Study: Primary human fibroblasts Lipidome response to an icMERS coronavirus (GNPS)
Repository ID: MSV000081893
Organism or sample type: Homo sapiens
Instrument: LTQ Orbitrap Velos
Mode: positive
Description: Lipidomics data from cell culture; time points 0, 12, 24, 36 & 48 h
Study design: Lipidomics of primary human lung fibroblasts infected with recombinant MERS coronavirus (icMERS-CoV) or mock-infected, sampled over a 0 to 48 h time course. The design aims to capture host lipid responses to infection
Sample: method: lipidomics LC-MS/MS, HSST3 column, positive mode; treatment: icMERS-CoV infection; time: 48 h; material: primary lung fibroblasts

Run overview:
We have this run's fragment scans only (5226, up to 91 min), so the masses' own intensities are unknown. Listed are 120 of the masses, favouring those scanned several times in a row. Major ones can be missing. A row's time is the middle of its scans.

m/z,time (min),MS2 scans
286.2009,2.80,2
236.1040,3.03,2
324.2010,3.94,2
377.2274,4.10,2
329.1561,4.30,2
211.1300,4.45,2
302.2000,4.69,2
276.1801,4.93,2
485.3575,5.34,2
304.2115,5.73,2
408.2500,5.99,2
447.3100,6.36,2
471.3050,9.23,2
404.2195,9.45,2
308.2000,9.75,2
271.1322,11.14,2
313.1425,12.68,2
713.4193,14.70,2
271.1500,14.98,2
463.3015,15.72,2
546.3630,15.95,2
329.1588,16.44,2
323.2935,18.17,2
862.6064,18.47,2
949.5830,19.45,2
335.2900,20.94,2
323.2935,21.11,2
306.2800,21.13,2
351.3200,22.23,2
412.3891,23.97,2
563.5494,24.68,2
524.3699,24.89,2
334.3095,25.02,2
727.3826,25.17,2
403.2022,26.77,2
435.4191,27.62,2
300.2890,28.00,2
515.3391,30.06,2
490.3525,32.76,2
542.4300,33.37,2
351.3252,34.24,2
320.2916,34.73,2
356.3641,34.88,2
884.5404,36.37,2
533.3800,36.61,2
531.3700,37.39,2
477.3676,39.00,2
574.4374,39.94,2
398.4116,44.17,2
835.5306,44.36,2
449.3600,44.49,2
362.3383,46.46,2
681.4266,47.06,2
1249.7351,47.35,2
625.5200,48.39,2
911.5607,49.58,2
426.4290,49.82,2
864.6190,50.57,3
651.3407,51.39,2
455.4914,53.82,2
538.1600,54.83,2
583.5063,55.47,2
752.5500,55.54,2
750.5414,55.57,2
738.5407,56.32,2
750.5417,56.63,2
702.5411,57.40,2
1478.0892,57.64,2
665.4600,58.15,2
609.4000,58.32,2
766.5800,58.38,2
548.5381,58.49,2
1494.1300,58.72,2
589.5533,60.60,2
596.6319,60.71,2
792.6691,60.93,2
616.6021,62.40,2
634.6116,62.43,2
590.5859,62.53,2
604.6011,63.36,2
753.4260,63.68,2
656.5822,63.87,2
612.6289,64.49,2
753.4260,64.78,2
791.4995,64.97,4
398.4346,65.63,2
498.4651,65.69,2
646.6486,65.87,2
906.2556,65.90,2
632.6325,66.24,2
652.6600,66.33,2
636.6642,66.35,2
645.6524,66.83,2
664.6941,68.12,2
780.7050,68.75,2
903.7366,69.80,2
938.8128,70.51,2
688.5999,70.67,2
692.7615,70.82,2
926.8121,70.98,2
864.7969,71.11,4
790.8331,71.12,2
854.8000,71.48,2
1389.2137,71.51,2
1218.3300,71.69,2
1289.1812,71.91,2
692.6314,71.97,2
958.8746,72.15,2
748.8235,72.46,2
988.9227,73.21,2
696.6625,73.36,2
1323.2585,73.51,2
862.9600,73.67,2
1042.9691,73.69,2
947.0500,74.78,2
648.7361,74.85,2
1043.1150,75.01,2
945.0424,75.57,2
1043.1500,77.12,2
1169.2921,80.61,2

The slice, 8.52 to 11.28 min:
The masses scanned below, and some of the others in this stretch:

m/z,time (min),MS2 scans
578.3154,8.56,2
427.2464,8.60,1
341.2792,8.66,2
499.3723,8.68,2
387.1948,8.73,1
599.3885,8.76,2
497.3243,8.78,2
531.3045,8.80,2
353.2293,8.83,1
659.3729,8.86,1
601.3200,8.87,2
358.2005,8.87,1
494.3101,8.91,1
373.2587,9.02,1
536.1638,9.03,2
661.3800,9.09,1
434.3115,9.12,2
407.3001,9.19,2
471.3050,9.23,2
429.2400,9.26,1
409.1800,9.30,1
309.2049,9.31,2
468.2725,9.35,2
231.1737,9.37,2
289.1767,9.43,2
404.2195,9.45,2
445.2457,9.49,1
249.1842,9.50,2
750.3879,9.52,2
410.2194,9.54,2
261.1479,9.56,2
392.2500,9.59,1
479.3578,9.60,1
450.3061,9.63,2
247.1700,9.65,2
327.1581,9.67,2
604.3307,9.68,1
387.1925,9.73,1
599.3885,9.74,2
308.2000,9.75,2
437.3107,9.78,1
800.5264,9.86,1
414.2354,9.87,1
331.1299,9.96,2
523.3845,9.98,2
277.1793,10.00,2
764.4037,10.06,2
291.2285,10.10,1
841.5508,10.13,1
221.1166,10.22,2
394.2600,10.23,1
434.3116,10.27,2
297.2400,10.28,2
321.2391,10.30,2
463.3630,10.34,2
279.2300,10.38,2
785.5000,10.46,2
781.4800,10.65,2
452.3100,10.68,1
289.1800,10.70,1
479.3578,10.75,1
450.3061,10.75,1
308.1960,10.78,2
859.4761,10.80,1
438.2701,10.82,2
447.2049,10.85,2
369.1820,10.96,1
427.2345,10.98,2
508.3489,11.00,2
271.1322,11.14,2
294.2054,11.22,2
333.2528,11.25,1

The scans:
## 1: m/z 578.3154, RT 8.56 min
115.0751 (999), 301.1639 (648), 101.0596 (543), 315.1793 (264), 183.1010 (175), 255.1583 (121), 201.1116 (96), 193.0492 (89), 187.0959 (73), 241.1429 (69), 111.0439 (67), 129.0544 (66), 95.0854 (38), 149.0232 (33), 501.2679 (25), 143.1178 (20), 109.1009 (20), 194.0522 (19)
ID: C27H48NO12+; most likely C27H44O12 as [M+NH4]+. No structure assigned. (p = 0.95).
Assigned peaks:
  101.0596 C5H9O2+
  111.0439 C6H7O2+
  115.0751 C6H11O2+
  129.0544 C6H9O3+
  183.1010 C10H15O3+
  187.0959 C9H15O4+
  193.0492 C10H9O4+
  201.1116 C10H17O4+
  241.1429 C13H21O4+
  255.1583 C14H23O4+
  301.1639 C15H25O6+
  315.1793 C16H27O6+

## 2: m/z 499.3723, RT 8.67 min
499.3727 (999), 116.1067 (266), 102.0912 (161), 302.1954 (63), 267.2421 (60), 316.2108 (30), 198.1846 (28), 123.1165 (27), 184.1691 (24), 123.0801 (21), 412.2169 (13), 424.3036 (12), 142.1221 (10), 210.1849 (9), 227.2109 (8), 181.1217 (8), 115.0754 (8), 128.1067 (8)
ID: C27H51N2O6+; most likely C27H50N2O6 as [M+H]+. No structure assigned. (p = 0.94).
Assigned peaks:
  102.0912 C5H12NO+
  116.1067 C6H14NO+
  123.0801 C8H11O+
  123.1165 C9H15+
  184.1691 C11H22NO+
  198.1846 C12H24NO+
  267.2421 C16H31N2O+
  302.1954 C15H28NO5+ (C12H23NO lost)
  316.2108 C16H30NO5+ (C11H21NO lost)
  424.3036 C24H42NO5+ (C3H9NO lost)
  499.3727 precursor

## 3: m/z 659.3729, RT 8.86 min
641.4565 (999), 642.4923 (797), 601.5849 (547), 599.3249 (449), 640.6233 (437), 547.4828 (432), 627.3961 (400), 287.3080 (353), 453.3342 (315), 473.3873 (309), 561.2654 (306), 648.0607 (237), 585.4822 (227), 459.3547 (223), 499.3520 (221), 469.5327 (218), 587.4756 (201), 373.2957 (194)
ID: Ion formula probably C32H55N2O12+. This ion alone may not settle the call. Some main peaks are unassigned, so the spectrum may be mixed.

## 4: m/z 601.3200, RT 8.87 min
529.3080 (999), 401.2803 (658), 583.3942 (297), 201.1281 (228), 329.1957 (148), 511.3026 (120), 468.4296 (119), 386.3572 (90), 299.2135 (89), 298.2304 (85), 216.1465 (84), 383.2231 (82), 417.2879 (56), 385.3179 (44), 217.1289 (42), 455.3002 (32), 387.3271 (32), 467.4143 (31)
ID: Ion formula probably C30H49O12+. This scan alone may not settle the call. Some main peaks are unassigned, so the spectrum may be mixed.

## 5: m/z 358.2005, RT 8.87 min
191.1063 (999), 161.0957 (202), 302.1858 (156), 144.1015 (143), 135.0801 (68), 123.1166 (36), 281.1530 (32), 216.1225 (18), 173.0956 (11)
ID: Ion formula C21H28NO4+; adduct and structure open. (p = 1.00). Class: Benzene and substituted derivatives.
Assigned peaks:
  135.0801 C9H11O+
  161.0957 C11H13O+ (C10H15NO3 lost)
  191.1063 C12H15O2+ (C9H13NO2 lost)
  302.1858 C19H26O3+•

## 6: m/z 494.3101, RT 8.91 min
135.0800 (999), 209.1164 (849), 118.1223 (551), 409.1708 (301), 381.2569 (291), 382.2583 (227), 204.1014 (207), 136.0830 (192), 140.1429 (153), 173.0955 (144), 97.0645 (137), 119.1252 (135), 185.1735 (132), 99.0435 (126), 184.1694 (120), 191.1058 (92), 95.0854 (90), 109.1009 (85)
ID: Ion formula probably C27H44NO7+. (p = 0.51).
Assigned peaks:
  95.0854 C7H11+
  97.0645 C6H9O+
  99.0435 C5H7O2+
  109.1009 C8H13+
  118.1223 C6H16NO+
  135.0800 C9H11O+
  140.1429 C9H18N+
  173.0955 C12H13O+
  184.1694 C11H22NO+
  191.1058 C12H15O2+
  204.1014 C12H14NO2+
  209.1164 C12H17O3+
  382.2583 C21H36NO5+ (C6H8O2 lost)

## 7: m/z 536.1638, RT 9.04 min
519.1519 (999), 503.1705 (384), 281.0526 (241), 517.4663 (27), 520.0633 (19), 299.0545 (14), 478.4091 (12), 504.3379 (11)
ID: Likely siloxane background ion. This scan alone may not settle the call. (p = 0.93)

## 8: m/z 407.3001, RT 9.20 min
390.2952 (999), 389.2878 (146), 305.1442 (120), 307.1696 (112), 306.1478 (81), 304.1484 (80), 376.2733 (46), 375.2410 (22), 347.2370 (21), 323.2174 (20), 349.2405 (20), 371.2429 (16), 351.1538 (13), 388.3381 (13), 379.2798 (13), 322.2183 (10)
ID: Tentative formulas, best first: C21H43O7+ 0.63. Top candidate: [M+H]+ of C21H42O7. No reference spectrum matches.

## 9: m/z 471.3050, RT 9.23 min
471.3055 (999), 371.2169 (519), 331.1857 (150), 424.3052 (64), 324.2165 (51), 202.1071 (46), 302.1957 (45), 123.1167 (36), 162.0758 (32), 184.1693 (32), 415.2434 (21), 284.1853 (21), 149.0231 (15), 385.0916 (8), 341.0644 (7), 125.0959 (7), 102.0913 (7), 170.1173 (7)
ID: Ion formula probably C24H43N2O7+. (p = 0.78).
Assigned peaks:
  123.1167 C9H15+
  162.0758 C6H12NO4+
  184.1693 C11H22NO+
  202.1071 C9H16NO4+
  302.1957 C15H28NO5+ (C9H15NO2 lost)
  324.2165 C18H30NO4+ (C6H13NO3 lost)
  331.1857 C15H27N2O6+ (C9H16O lost)
  371.2169 C18H31N2O6+ (C6H12O lost)
  415.2434 C20H35N2O7+ (C4H8 lost)
  471.3055 precursor

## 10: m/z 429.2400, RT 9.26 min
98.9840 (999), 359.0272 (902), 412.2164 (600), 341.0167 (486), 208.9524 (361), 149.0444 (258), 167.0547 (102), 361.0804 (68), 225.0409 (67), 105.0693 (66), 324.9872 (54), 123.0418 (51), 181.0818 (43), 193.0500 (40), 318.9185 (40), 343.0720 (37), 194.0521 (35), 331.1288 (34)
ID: Likely siloxane background ion. (p = 0.95)

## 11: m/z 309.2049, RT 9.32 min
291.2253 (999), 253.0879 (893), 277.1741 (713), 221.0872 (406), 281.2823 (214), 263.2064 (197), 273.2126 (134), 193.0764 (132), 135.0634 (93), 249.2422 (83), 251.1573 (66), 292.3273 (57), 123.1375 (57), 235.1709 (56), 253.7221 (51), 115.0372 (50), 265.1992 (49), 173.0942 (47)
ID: Ion formula C18H29O4+; adduct and structure open. This scan alone may not settle the call. Some main peaks are unassigned, so the spectrum may be mixed.

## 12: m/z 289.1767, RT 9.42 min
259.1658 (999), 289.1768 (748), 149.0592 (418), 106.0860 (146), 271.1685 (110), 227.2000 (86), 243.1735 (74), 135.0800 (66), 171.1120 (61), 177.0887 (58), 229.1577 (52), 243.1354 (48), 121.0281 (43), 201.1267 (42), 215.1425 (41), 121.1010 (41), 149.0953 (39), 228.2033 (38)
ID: Mass differences fit CH2O to 259.1658. Fragments with one fitting formula: 106.0860 C4H12NO2+. No confident formula. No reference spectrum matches.

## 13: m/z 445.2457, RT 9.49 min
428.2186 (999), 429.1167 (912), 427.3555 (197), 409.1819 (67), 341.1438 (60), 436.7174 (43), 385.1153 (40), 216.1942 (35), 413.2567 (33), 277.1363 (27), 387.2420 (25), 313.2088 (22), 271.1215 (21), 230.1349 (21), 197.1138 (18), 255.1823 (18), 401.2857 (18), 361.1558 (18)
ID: Likely siloxane background ion. This scan alone may not settle the call. (p = 0.93)

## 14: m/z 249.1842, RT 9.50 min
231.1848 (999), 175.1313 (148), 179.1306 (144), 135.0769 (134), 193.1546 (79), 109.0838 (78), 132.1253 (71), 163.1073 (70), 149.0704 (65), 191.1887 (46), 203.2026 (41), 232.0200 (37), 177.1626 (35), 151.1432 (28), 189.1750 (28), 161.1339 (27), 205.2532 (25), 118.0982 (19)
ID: Ion formula C16H25O2+; adduct and structure open. This scan alone may not settle the call. Some main peaks are unassigned, so the spectrum may be mixed.

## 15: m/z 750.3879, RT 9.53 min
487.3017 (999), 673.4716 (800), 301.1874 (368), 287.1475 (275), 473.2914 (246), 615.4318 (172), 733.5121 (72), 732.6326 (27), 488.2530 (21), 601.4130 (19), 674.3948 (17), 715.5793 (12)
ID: Ion formula C35H60NO16+; adduct and structure open. This scan alone may not settle the call.

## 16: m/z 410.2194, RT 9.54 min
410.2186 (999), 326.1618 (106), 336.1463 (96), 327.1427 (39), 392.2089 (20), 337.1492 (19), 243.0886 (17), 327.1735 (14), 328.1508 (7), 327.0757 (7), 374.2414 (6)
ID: Ion formula probably C21H33ClN3O3+. (p = 0.57).
Assigned peaks:
  243.0886 C11H16ClN2O2+ (C10H17NO lost)
  326.1618 C16H25ClN3O2+ (C5H8O lost)
  336.1463 C17H23ClN3O2+ (C4H10O lost)
  374.2414 C21H32N3O3+ (HCl lost)
  392.2089 C21H31ClN3O2+ (H2O lost)
  410.2186 precursor

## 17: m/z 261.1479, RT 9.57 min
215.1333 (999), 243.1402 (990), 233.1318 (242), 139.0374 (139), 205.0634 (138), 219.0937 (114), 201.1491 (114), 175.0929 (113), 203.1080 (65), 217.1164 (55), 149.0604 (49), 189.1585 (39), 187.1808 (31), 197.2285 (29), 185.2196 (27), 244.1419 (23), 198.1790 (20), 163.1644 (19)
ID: Ion formula probably C16H21O3+. This scan alone may not settle the call. Some main peaks are unassigned, so the spectrum may be mixed.

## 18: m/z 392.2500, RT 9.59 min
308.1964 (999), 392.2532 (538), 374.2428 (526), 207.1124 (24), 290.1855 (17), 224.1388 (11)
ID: Tentative formulas, best first: C19H35N3NaO4+ 0.21. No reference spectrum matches.

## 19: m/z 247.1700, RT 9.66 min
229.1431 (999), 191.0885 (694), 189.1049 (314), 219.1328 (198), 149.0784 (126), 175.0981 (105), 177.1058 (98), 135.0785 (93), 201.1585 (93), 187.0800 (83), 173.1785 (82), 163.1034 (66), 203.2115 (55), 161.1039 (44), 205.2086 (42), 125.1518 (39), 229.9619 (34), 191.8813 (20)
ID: Ion formula C16H23O2+; adduct and structure open. This scan alone may not settle the call. Some main peaks are unassigned, so the spectrum may be mixed.

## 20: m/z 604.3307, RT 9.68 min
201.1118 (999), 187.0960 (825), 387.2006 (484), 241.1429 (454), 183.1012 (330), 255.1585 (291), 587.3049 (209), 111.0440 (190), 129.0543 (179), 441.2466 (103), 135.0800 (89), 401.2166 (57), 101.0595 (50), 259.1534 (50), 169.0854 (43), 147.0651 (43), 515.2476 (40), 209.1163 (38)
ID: Ion formula probably C29H50NO12+. (p = 0.60).
Assigned peaks:
  101.0595 C5H9O2+
  111.0440 C6H7O2+
  129.0543 C6H9O3+
  135.0800 C9H11O+
  147.0651 C6H11O4+
  169.0854 C9H13O3+
  183.1012 C10H15O3+
  187.0960 C9H15O4+
  201.1118 C10H17O4+
  241.1429 C13H21O4+
  255.1585 C14H23O4+
  259.1534 C13H23O5+
  387.2006 C19H31O8+
  401.2166 C20H33O8+
  441.2466 C23H37O8+ (C6H13NO4 lost)
  515.2476 C25H39O11+ (C4H11NO lost)
  587.3049 C29H47O12+ (NH3 lost)

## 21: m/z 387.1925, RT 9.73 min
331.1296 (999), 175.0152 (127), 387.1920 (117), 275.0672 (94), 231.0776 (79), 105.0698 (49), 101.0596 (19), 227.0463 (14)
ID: Mass differences fit C4H8 to 331.1296. Tentative formulas, best first: C19H32O6P+ 0.29. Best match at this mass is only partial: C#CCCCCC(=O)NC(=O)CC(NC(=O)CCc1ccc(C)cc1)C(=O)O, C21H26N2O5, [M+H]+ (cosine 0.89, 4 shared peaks).

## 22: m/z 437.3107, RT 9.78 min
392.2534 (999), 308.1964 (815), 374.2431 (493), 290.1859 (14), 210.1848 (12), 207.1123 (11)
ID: Ion formula probably C23H41N4O4+. (p = 0.54).
Assigned peaks:
  308.1964 C16H26N3O3+ (C7H15NO lost)
  374.2431 C21H32N3O3+
  392.2534 C21H34N3O4+ (C2H7N lost)

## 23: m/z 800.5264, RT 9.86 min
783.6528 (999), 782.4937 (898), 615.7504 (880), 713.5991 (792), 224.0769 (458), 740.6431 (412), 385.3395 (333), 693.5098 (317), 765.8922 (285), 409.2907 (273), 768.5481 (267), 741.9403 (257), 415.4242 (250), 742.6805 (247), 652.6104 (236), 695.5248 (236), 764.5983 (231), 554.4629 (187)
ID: Ion formula probably C42H70N7O8+. This ion alone may not settle the call. Some main peaks are unassigned, so the spectrum may be mixed.

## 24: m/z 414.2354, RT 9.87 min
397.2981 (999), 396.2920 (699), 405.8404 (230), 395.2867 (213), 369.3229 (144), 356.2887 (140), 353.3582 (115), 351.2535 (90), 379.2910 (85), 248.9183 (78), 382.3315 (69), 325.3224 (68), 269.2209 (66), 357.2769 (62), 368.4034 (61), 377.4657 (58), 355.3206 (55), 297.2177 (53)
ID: Ion formula probably C21H33N3NaO4+. This ion alone may not settle the call.

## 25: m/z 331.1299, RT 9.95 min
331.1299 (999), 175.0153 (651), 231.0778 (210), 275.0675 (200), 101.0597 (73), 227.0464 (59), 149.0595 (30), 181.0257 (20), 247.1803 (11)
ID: Ion formula probably C15H24O6P+. (p = 0.50).
Assigned peaks:
  101.0597 C5H9O2+
  149.0595 C9H9O2+ (C6H15O4P lost)
  175.0153 C6H8O4P+ (C9H16O2 lost)
  227.0464 C10H12O4P+ (C5H12O2 lost)
  231.0778 C10H16O4P+ (C5H8O2 lost)
  275.0675 C11H16O6P+ (C4H8 lost)
  331.1299 precursor
Structure candidates for C15H23O6P [M+H]+, most likely first:
  15% CCCCOP(=O)(OCC1(CO)COC1)Oc1ccccc1 (in silico)
  85% not listed

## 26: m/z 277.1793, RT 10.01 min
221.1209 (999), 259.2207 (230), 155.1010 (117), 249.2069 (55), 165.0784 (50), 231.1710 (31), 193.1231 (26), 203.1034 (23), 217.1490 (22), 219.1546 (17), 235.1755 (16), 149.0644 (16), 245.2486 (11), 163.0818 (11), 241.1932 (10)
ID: Ion formula C17H25O3+; adduct and structure open. This scan alone may not settle the call. Some main peaks are unassigned, so the spectrum may be mixed.

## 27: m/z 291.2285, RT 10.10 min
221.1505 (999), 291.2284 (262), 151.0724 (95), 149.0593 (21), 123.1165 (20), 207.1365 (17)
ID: Tentative formulas, best first: C17H32NaO2+ 0.09. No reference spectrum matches.

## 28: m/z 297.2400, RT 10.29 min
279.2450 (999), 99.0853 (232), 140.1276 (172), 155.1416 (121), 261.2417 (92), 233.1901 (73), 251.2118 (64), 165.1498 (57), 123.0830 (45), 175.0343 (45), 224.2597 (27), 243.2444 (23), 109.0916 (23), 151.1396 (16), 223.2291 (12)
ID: Ion formula C18H33O3+; adduct and structure open. This scan alone may not settle the call. Some main peaks are unassigned, so the spectrum may be mixed.

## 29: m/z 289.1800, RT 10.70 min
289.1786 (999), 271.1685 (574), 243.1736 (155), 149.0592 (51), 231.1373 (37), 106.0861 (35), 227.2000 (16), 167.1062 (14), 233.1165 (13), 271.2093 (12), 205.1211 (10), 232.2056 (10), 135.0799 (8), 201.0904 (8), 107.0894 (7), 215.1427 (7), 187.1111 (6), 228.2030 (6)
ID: C18H25O3+; most likely C18H24O3 as [M+H]+. No structure assigned. (p = 0.93).
Assigned peaks:
  149.0592 C9H9O2+ (C9H16O lost)
  231.1373 C15H19O2+ (C3H6O lost)
  243.1736 C17H23O+ (CH2O2 lost)
  271.1685 C18H23O2+ (H2O lost)
  289.1786 precursor

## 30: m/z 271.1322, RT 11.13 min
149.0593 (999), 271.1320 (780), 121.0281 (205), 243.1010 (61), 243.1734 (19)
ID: C17H19O3+; most likely C17H18O3 as [M+H]+. No structure assigned. (p = 0.99).
Assigned peaks:
  121.0281 C7H5O2+ (C10H14O lost)
  149.0593 C9H9O2+ (C8H10O lost)
  243.1010 C15H15O3+ (C2H4 lost)
  271.1320 precursor
Structure candidates for C17H18O3 [M+H]+, most likely first:
  59% bis(4-ethoxyphenyl)methanone, CCOc1ccc(C(=O)c2ccc(OCC)cc2)cc1
  3% bis(3-ethyl-4-hydroxyphenyl)methanone, CCc1cc(C(=O)c2ccc(O)c(CC)c2)ccc1O
  38% not listed

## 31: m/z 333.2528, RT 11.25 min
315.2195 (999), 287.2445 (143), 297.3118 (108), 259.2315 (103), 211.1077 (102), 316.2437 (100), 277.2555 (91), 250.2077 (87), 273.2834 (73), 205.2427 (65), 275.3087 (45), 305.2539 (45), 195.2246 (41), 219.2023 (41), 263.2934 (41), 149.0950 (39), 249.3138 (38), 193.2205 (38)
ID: Tentative formulas, best first: C20H33N2O2+ 0.09. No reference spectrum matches.

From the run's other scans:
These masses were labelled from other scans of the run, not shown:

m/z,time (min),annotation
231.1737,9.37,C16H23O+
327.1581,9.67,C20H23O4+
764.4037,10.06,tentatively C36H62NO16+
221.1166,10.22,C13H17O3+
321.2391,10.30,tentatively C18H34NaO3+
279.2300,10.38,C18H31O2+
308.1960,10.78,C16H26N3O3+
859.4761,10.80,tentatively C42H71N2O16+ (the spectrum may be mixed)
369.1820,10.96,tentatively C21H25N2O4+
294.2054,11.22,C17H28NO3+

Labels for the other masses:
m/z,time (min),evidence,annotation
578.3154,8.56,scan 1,probably C27H44O12 [M+NH4]+
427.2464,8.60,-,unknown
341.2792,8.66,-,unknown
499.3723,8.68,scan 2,probably C27H50N2O6 [M+H]+
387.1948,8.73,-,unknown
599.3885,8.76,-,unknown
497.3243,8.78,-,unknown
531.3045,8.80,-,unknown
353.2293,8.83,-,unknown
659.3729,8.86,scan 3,tentatively C32H55N2O12+ (the spectrum may be mixed)
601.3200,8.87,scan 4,tentatively C30H49O12+ (the spectrum may be mixed)
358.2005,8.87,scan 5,C21H28NO4+
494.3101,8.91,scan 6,tentatively C27H44NO7+
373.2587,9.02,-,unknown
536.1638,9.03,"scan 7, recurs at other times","probably a siloxane background ion (perhaps background, or a peak's tail)"
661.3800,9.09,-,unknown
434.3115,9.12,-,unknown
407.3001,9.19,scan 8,unknown
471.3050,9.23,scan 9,tentatively C24H43N2O7+
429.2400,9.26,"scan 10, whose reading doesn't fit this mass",unknown
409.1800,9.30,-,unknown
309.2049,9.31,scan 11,probably C18H29O4+ (the spectrum may be mixed)
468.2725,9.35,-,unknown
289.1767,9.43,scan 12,unknown
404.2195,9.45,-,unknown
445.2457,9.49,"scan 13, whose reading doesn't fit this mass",unknown
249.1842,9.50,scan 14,probably C16H25O2+ (the spectrum may be mixed)
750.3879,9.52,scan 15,probably C35H60NO16+
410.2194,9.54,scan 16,tentatively C21H33ClN3O3+
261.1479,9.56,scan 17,tentatively C16H21O3+ (the spectrum may be mixed)
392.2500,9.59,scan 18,unknown
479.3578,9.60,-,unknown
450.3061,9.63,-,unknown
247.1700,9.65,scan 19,probably C16H23O2+ (the spectrum may be mixed)
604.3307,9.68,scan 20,tentatively C29H50NO12+
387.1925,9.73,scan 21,unknown
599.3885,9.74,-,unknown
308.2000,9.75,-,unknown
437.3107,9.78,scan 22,tentatively C23H41N4O4+
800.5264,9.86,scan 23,tentatively C42H70N7O8+ (the spectrum may be mixed)
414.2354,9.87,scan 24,tentatively C21H33N3NaO4+
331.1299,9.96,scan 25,tentatively C15H24O6P+
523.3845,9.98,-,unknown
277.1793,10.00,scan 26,probably C17H25O3+ (the spectrum may be mixed)
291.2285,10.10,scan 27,unknown
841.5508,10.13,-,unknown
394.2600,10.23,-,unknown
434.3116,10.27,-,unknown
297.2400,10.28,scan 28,probably C18H33O3+ (the spectrum may be mixed)
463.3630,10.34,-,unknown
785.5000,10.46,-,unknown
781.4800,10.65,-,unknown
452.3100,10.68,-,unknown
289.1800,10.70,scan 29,probably C18H24O3 [M+H]+
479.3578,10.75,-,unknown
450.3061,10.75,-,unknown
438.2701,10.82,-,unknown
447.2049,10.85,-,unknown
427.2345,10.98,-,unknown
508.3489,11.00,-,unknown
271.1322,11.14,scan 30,probably C17H18O3 [M+H]+
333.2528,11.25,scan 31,unknown